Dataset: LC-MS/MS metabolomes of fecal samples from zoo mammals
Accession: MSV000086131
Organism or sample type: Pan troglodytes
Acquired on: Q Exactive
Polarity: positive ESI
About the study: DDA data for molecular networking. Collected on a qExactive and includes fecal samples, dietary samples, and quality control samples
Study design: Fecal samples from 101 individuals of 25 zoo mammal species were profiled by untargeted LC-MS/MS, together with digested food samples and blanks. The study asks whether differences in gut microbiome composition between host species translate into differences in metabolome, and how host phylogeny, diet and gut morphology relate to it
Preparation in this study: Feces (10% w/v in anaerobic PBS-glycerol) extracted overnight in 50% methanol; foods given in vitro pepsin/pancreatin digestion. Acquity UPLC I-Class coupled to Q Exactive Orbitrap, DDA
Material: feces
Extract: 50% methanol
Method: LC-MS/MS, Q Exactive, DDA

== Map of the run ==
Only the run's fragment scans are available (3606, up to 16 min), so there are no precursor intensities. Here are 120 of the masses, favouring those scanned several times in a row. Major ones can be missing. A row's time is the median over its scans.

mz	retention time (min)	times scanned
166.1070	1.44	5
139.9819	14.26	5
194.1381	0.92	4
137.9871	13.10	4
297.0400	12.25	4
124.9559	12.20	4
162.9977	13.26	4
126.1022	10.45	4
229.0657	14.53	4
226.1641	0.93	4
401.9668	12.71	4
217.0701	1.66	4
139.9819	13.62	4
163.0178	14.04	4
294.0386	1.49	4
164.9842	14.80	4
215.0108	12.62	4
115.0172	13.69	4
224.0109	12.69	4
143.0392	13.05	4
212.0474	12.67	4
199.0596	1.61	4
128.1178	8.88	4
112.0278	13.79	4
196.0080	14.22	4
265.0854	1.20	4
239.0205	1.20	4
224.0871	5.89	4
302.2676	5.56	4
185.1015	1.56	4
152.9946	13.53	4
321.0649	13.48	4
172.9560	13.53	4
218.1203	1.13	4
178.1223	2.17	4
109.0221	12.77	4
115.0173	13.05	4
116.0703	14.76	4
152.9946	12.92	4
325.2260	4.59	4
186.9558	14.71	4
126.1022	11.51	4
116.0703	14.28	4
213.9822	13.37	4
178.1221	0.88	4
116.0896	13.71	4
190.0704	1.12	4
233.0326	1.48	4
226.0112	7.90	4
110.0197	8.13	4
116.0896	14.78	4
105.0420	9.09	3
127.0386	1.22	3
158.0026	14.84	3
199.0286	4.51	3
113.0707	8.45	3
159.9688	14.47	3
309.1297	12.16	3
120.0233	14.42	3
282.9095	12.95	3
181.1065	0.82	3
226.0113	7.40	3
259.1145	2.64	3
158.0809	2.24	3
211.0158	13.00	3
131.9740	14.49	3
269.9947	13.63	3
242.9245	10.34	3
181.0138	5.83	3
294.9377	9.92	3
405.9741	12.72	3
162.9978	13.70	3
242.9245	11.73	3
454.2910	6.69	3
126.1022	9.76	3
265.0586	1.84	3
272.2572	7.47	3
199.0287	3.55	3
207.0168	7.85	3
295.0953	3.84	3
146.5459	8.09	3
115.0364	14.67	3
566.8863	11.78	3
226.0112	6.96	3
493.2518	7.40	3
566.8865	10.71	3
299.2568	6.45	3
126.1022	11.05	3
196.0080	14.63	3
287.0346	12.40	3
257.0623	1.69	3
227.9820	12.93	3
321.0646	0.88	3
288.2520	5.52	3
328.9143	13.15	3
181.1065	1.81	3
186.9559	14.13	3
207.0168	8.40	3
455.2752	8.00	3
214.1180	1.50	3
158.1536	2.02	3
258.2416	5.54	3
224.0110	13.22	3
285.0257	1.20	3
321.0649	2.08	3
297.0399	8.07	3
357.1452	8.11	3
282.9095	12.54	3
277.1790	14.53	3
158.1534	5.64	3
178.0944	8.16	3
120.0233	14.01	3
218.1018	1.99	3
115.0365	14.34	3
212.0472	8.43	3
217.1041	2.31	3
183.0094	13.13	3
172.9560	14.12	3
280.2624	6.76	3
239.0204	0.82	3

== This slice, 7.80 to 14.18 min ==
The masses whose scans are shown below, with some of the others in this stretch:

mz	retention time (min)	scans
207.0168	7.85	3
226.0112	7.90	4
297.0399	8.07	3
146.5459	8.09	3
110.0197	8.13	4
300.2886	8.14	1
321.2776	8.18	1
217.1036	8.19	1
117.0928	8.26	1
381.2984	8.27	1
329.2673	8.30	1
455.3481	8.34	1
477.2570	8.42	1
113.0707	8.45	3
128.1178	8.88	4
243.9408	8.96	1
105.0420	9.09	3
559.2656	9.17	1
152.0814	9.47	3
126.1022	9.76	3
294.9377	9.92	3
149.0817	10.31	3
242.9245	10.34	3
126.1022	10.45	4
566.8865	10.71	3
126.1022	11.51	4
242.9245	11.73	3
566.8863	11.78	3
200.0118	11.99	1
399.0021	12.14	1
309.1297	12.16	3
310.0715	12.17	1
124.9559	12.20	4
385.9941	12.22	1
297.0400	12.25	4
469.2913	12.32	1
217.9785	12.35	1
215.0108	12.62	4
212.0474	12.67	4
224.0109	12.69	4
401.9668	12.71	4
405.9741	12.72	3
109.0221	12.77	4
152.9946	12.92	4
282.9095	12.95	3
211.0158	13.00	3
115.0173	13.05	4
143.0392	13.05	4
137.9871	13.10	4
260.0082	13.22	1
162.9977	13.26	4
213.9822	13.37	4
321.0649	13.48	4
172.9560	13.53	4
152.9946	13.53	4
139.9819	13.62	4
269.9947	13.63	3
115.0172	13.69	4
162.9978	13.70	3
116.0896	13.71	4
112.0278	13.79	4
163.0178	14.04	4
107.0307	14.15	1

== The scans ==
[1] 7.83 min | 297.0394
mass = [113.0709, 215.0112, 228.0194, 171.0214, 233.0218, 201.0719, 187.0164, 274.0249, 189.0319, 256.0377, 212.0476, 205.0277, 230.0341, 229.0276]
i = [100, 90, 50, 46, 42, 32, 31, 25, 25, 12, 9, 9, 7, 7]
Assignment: Tentative formulas, best first: C10H15Cl2N2O4+, score 0.09. Small ions: 113.0709 C5H9N2O+.

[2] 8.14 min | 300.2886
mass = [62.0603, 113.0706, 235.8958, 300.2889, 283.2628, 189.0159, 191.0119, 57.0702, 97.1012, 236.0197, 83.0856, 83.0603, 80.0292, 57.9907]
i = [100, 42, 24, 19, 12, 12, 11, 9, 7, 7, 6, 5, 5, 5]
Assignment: [M+H]+ of NAE 16:0, C18H37NO2 (rule-based lipid annotation). Branching and the place of the chain on the backbone are not determined.
Peak assignments: m/z 57.0702 C4H9+; m/z 62.0603 C2H8NO+; m/z 83.0856 C6H11+; m/z 97.1012 C7H13+; m/z 283.2628 C18H35O2+; m/z 300.2889 precursor

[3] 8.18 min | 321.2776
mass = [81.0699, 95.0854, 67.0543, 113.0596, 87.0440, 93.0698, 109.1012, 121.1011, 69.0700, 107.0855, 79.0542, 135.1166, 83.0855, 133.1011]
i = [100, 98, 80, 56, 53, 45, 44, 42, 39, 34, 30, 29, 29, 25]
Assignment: The ion is C21H37O2+. Confidence 1.00.
Peak assignments: m/z 67.0543 C5H7+; m/z 69.0700 C5H9+; m/z 79.0542 C6H7+; m/z 81.0699 C6H9+; m/z 83.0855 C6H11+; m/z 87.0440 C4H7O2+; m/z 93.0698 C7H9+; m/z 95.0854 C7H11+; m/z 107.0855 C8H11+; m/z 109.1012 C8H13+; m/z 113.0596 C6H9O2+; m/z 121.1011 C9H13+; m/z 133.1011 C10H13+; m/z 135.1166 C10H15+

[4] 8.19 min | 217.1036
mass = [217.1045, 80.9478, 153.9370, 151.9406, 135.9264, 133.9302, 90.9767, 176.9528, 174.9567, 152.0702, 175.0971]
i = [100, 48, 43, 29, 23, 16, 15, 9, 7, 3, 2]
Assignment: Reads as inorganic or metal-containing ion. Confidence 0.80.

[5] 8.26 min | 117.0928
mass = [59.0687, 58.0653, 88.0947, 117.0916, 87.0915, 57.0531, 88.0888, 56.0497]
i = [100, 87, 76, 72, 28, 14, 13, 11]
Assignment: Ion formula probably C5H11N2O+. What was isolated is the M+2 isotope of that ion.

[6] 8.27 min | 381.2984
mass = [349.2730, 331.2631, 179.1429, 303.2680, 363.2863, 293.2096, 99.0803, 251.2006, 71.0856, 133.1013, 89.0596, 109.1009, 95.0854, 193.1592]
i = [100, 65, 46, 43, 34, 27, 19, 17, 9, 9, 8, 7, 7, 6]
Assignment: The ion is C23H41O4+. Confidence 0.99.
Peak assignments: m/z 71.0856 C5H11+; m/z 95.0854 C7H11+; m/z 99.0803 C6H11O+; m/z 109.1009 C8H13+; m/z 133.1013 C10H13+; m/z 179.1429 C12H19O+; m/z 193.1592 C13H21O+; m/z 251.2006 C16H27O2+; m/z 303.2680 C21H35O+; m/z 331.2631 C22H35O2+; m/z 349.2730 C22H37O3+

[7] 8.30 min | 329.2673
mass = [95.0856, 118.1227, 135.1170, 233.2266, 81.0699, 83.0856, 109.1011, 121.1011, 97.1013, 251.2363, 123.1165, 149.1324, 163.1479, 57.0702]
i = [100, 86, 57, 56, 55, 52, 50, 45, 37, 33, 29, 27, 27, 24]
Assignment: Ion C19H37O4+, likely [M+H]+ of C19H36O4; structure open. Confidence 0.95.
Possible structures for C19H36O4 [M+H]+ (probability): 18-methoxy-18-oxooctadecanoic acid, COC(=O)CCCCCCCCCCCCCCCCC(=O)O 23%; other 77%
Peak assignments: m/z 57.0702 C4H9+; m/z 81.0699 C6H9+; m/z 83.0856 C6H11+; m/z 95.0856 C7H11+; m/z 97.1013 C7H13+; m/z 109.1011 C8H13+; m/z 121.1011 C9H13+; m/z 123.1165 C9H15+; m/z 135.1170 C10H15+; m/z 149.1324 C11H17+; m/z 163.1479 C12H19+; m/z 233.2266 C17H29+; m/z 251.2363 C17H31O+

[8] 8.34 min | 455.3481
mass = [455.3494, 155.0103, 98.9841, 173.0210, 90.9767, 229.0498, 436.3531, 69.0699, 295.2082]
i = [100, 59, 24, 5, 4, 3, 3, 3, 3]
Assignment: Tentative formulas, best first: C28H48NaO3+, score 0.09.

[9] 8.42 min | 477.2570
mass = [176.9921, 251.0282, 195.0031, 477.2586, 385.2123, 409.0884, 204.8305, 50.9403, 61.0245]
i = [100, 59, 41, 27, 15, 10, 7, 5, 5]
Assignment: Tentatively the lipid LPG O-15:1 (C21H43O8P, [M+Na]+). Confidence 0.59.
Peak assignments: m/z 176.9921 C3H7NaO5P+; m/z 195.0031 C3H9NaO6P+; m/z 251.0282 C6H13NaO7P+; m/z 477.2586 precursor

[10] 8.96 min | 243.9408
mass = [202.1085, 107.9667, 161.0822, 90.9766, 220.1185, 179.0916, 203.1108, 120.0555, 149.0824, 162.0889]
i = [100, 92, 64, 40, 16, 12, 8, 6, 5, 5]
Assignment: Probably not a sample metabolite as such: salt cluster ion, C2H2NO7Na4+. Confidence 0.96.

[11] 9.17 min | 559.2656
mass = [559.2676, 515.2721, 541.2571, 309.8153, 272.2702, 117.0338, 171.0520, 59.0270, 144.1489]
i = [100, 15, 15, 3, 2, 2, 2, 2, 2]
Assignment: Precursor loses H2O to 541.2571. Small ions: 144.1489 C7H18N3+.

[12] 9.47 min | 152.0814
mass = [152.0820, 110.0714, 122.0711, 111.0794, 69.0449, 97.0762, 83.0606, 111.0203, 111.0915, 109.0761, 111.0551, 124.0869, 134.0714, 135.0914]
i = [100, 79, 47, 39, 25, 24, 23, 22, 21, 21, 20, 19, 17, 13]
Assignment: Ion C7H10N3O+, likely [M+H]+ of C7H9N3O; structure open. Confidence 0.81.
Peak assignments: m/z 69.0449 C3H5N2+; m/z 83.0606 C4H7N2+; m/z 97.0762 C5H9N2+; m/z 109.0761 C6H9N2+; m/z 110.0714 C5H8N3+; m/z 111.0551 C5H7N2O+; m/z 122.0711 C6H8N3+; m/z 124.0869 C6H10N3+; m/z 134.0714 C7H8N3+; m/z 152.0820 precursor

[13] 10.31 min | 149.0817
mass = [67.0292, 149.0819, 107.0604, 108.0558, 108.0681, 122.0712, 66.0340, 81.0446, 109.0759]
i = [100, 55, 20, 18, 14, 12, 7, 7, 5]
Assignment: Ion C7H9N4+, likely [M+H]+ of C7H8N4; structure open. Confidence 0.86.
Possible structures for C7H8N4 [M+H]+ (probability): (2,6-dimethylpyrimidin-4-yl)cyanamide, Cc1cc(NC#N)nc(C)n1 14%; 5,7-dimethyl-[1,2,4]triazolo[1,5-a]pyrimidine, Cc1cc(C)n2ncnc2n1 10%; 5,7-dimethyl-[1,2,4]triazolo[4,3-c]pyrimidine, Cc1cc2nncn2c(C)n1 5%; 5,7-Dimethyl-[1,2,4]triazolo[4,3-a]pyrimidine, Cc1cc(C)n2cnnc2n1 3%; other 68%
Peak assignments: m/z 66.0340 C4H4N+; m/z 67.0292 C3H3N2+; m/z 81.0446 C4H5N2+; m/z 107.0604 C6H7N2+; m/z 108.0558 C5H6N3+; m/z 108.0681 C6H8N2+•; m/z 109.0759 C6H9N2+; m/z 122.0712 C6H8N3+; m/z 149.0819 precursor

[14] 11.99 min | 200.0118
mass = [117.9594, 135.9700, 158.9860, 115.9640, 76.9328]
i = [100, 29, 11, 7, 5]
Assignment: Reads as inorganic or metal-containing ion. Confidence 0.80.

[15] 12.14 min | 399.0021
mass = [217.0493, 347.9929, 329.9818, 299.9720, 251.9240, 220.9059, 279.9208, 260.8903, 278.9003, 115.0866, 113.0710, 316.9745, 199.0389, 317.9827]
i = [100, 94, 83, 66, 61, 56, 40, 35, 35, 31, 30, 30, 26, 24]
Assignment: Reads as inorganic or metal-containing ion. Confidence 0.80.

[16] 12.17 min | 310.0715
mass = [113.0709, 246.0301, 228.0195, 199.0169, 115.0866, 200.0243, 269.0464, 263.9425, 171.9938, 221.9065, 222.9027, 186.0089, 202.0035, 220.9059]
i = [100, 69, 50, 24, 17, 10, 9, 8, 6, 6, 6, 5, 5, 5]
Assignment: Small ions: 115.0866 C5H11N2O+, 113.0709 C5H9N2O+.

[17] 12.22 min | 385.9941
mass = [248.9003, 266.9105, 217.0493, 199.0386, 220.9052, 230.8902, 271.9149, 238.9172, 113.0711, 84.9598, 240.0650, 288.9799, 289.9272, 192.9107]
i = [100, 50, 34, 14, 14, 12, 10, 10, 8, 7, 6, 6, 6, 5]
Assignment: Reads as inorganic or metal-containing ion. Confidence 0.80.

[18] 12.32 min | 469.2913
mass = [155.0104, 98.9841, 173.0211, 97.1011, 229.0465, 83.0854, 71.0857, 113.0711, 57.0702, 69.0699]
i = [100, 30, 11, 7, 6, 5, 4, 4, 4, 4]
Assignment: Tentatively the lipid LPG O-16:1 (C22H45O8P, [M+H]+). Confidence 0.54.
Peak assignments: m/z 57.0702 C4H9+; m/z 69.0699 C5H9+; m/z 71.0857 C5H11+; m/z 83.0854 C6H11+; m/z 97.1011 C7H13+; m/z 98.9841 H4O4P+; m/z 155.0104 C3H8O5P+; m/z 173.0211 C3H10O6P+; m/z 229.0465 C6H14O7P+

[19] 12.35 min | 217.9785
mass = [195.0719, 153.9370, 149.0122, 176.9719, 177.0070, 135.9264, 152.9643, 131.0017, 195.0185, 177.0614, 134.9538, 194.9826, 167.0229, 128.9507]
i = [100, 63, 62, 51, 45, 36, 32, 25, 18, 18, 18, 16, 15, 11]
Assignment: Unknown.

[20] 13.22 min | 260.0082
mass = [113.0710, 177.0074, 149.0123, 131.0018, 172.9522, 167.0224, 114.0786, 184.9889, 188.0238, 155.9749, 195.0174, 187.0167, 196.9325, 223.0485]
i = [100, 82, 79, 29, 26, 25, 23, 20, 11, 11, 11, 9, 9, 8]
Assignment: Reads as inorganic or metal-containing ion. A better scan would help confirm this. Confidence 0.78.

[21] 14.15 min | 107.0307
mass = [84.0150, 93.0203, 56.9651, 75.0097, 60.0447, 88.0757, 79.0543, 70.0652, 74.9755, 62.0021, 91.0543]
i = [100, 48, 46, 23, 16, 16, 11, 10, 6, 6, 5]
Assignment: Not annotated.

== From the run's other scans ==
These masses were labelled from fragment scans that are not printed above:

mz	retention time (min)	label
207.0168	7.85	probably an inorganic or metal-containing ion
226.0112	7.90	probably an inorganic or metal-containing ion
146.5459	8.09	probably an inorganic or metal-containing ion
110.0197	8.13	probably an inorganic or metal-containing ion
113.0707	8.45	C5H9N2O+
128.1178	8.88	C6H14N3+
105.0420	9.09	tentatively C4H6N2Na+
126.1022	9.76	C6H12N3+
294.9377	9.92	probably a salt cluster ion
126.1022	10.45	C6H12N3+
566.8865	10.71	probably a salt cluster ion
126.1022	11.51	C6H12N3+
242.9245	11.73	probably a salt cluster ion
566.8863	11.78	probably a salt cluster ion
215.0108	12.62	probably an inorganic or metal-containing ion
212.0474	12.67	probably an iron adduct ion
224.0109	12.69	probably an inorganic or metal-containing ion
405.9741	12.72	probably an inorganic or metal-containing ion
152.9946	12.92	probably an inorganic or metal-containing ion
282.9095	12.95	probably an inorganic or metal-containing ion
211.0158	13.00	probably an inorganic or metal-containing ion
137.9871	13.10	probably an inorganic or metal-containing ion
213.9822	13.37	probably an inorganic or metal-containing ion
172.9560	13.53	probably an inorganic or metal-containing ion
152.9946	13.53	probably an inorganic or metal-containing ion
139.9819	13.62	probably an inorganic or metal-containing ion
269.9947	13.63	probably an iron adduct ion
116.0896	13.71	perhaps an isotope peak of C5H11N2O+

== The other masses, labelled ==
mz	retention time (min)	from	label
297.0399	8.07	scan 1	unlabelled
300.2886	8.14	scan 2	NAE 16:0, C18H37NO2 [M+H]+
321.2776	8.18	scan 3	C21H37O2+
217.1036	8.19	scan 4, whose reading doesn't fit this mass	unlabelled
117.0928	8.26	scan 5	perhaps an isotope peak of C5H11N2O+
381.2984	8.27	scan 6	C23H41O4+
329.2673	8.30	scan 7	probably C19H36O4 [M+H]+
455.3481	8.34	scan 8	unlabelled
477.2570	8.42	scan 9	tentatively LPG O-15:1, C21H43O8P [M+Na]+
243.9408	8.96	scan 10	probably a salt cluster ion
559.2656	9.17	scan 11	unlabelled
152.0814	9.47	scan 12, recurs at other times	probably C7H9N3O [M+H]+ (perhaps background, or a peak's tail)
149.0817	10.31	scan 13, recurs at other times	probably C7H8N4 [M+H]+ (perhaps background, or a peak's tail)
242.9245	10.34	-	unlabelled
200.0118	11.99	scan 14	probably an inorganic or metal-containing ion
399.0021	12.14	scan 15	probably an inorganic or metal-containing ion
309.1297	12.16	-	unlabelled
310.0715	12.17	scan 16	unlabelled
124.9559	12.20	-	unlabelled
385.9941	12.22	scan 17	probably an inorganic or metal-containing ion
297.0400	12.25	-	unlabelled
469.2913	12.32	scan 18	tentatively LPG O-16:1, C22H45O8P [M+H]+
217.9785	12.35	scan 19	unlabelled
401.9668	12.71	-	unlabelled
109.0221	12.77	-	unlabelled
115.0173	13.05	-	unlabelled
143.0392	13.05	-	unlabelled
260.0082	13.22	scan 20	probably an inorganic or metal-containing ion
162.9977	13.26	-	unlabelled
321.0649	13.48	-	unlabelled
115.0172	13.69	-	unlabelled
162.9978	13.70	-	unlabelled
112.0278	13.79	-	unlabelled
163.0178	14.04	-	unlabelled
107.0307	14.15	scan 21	unlabelled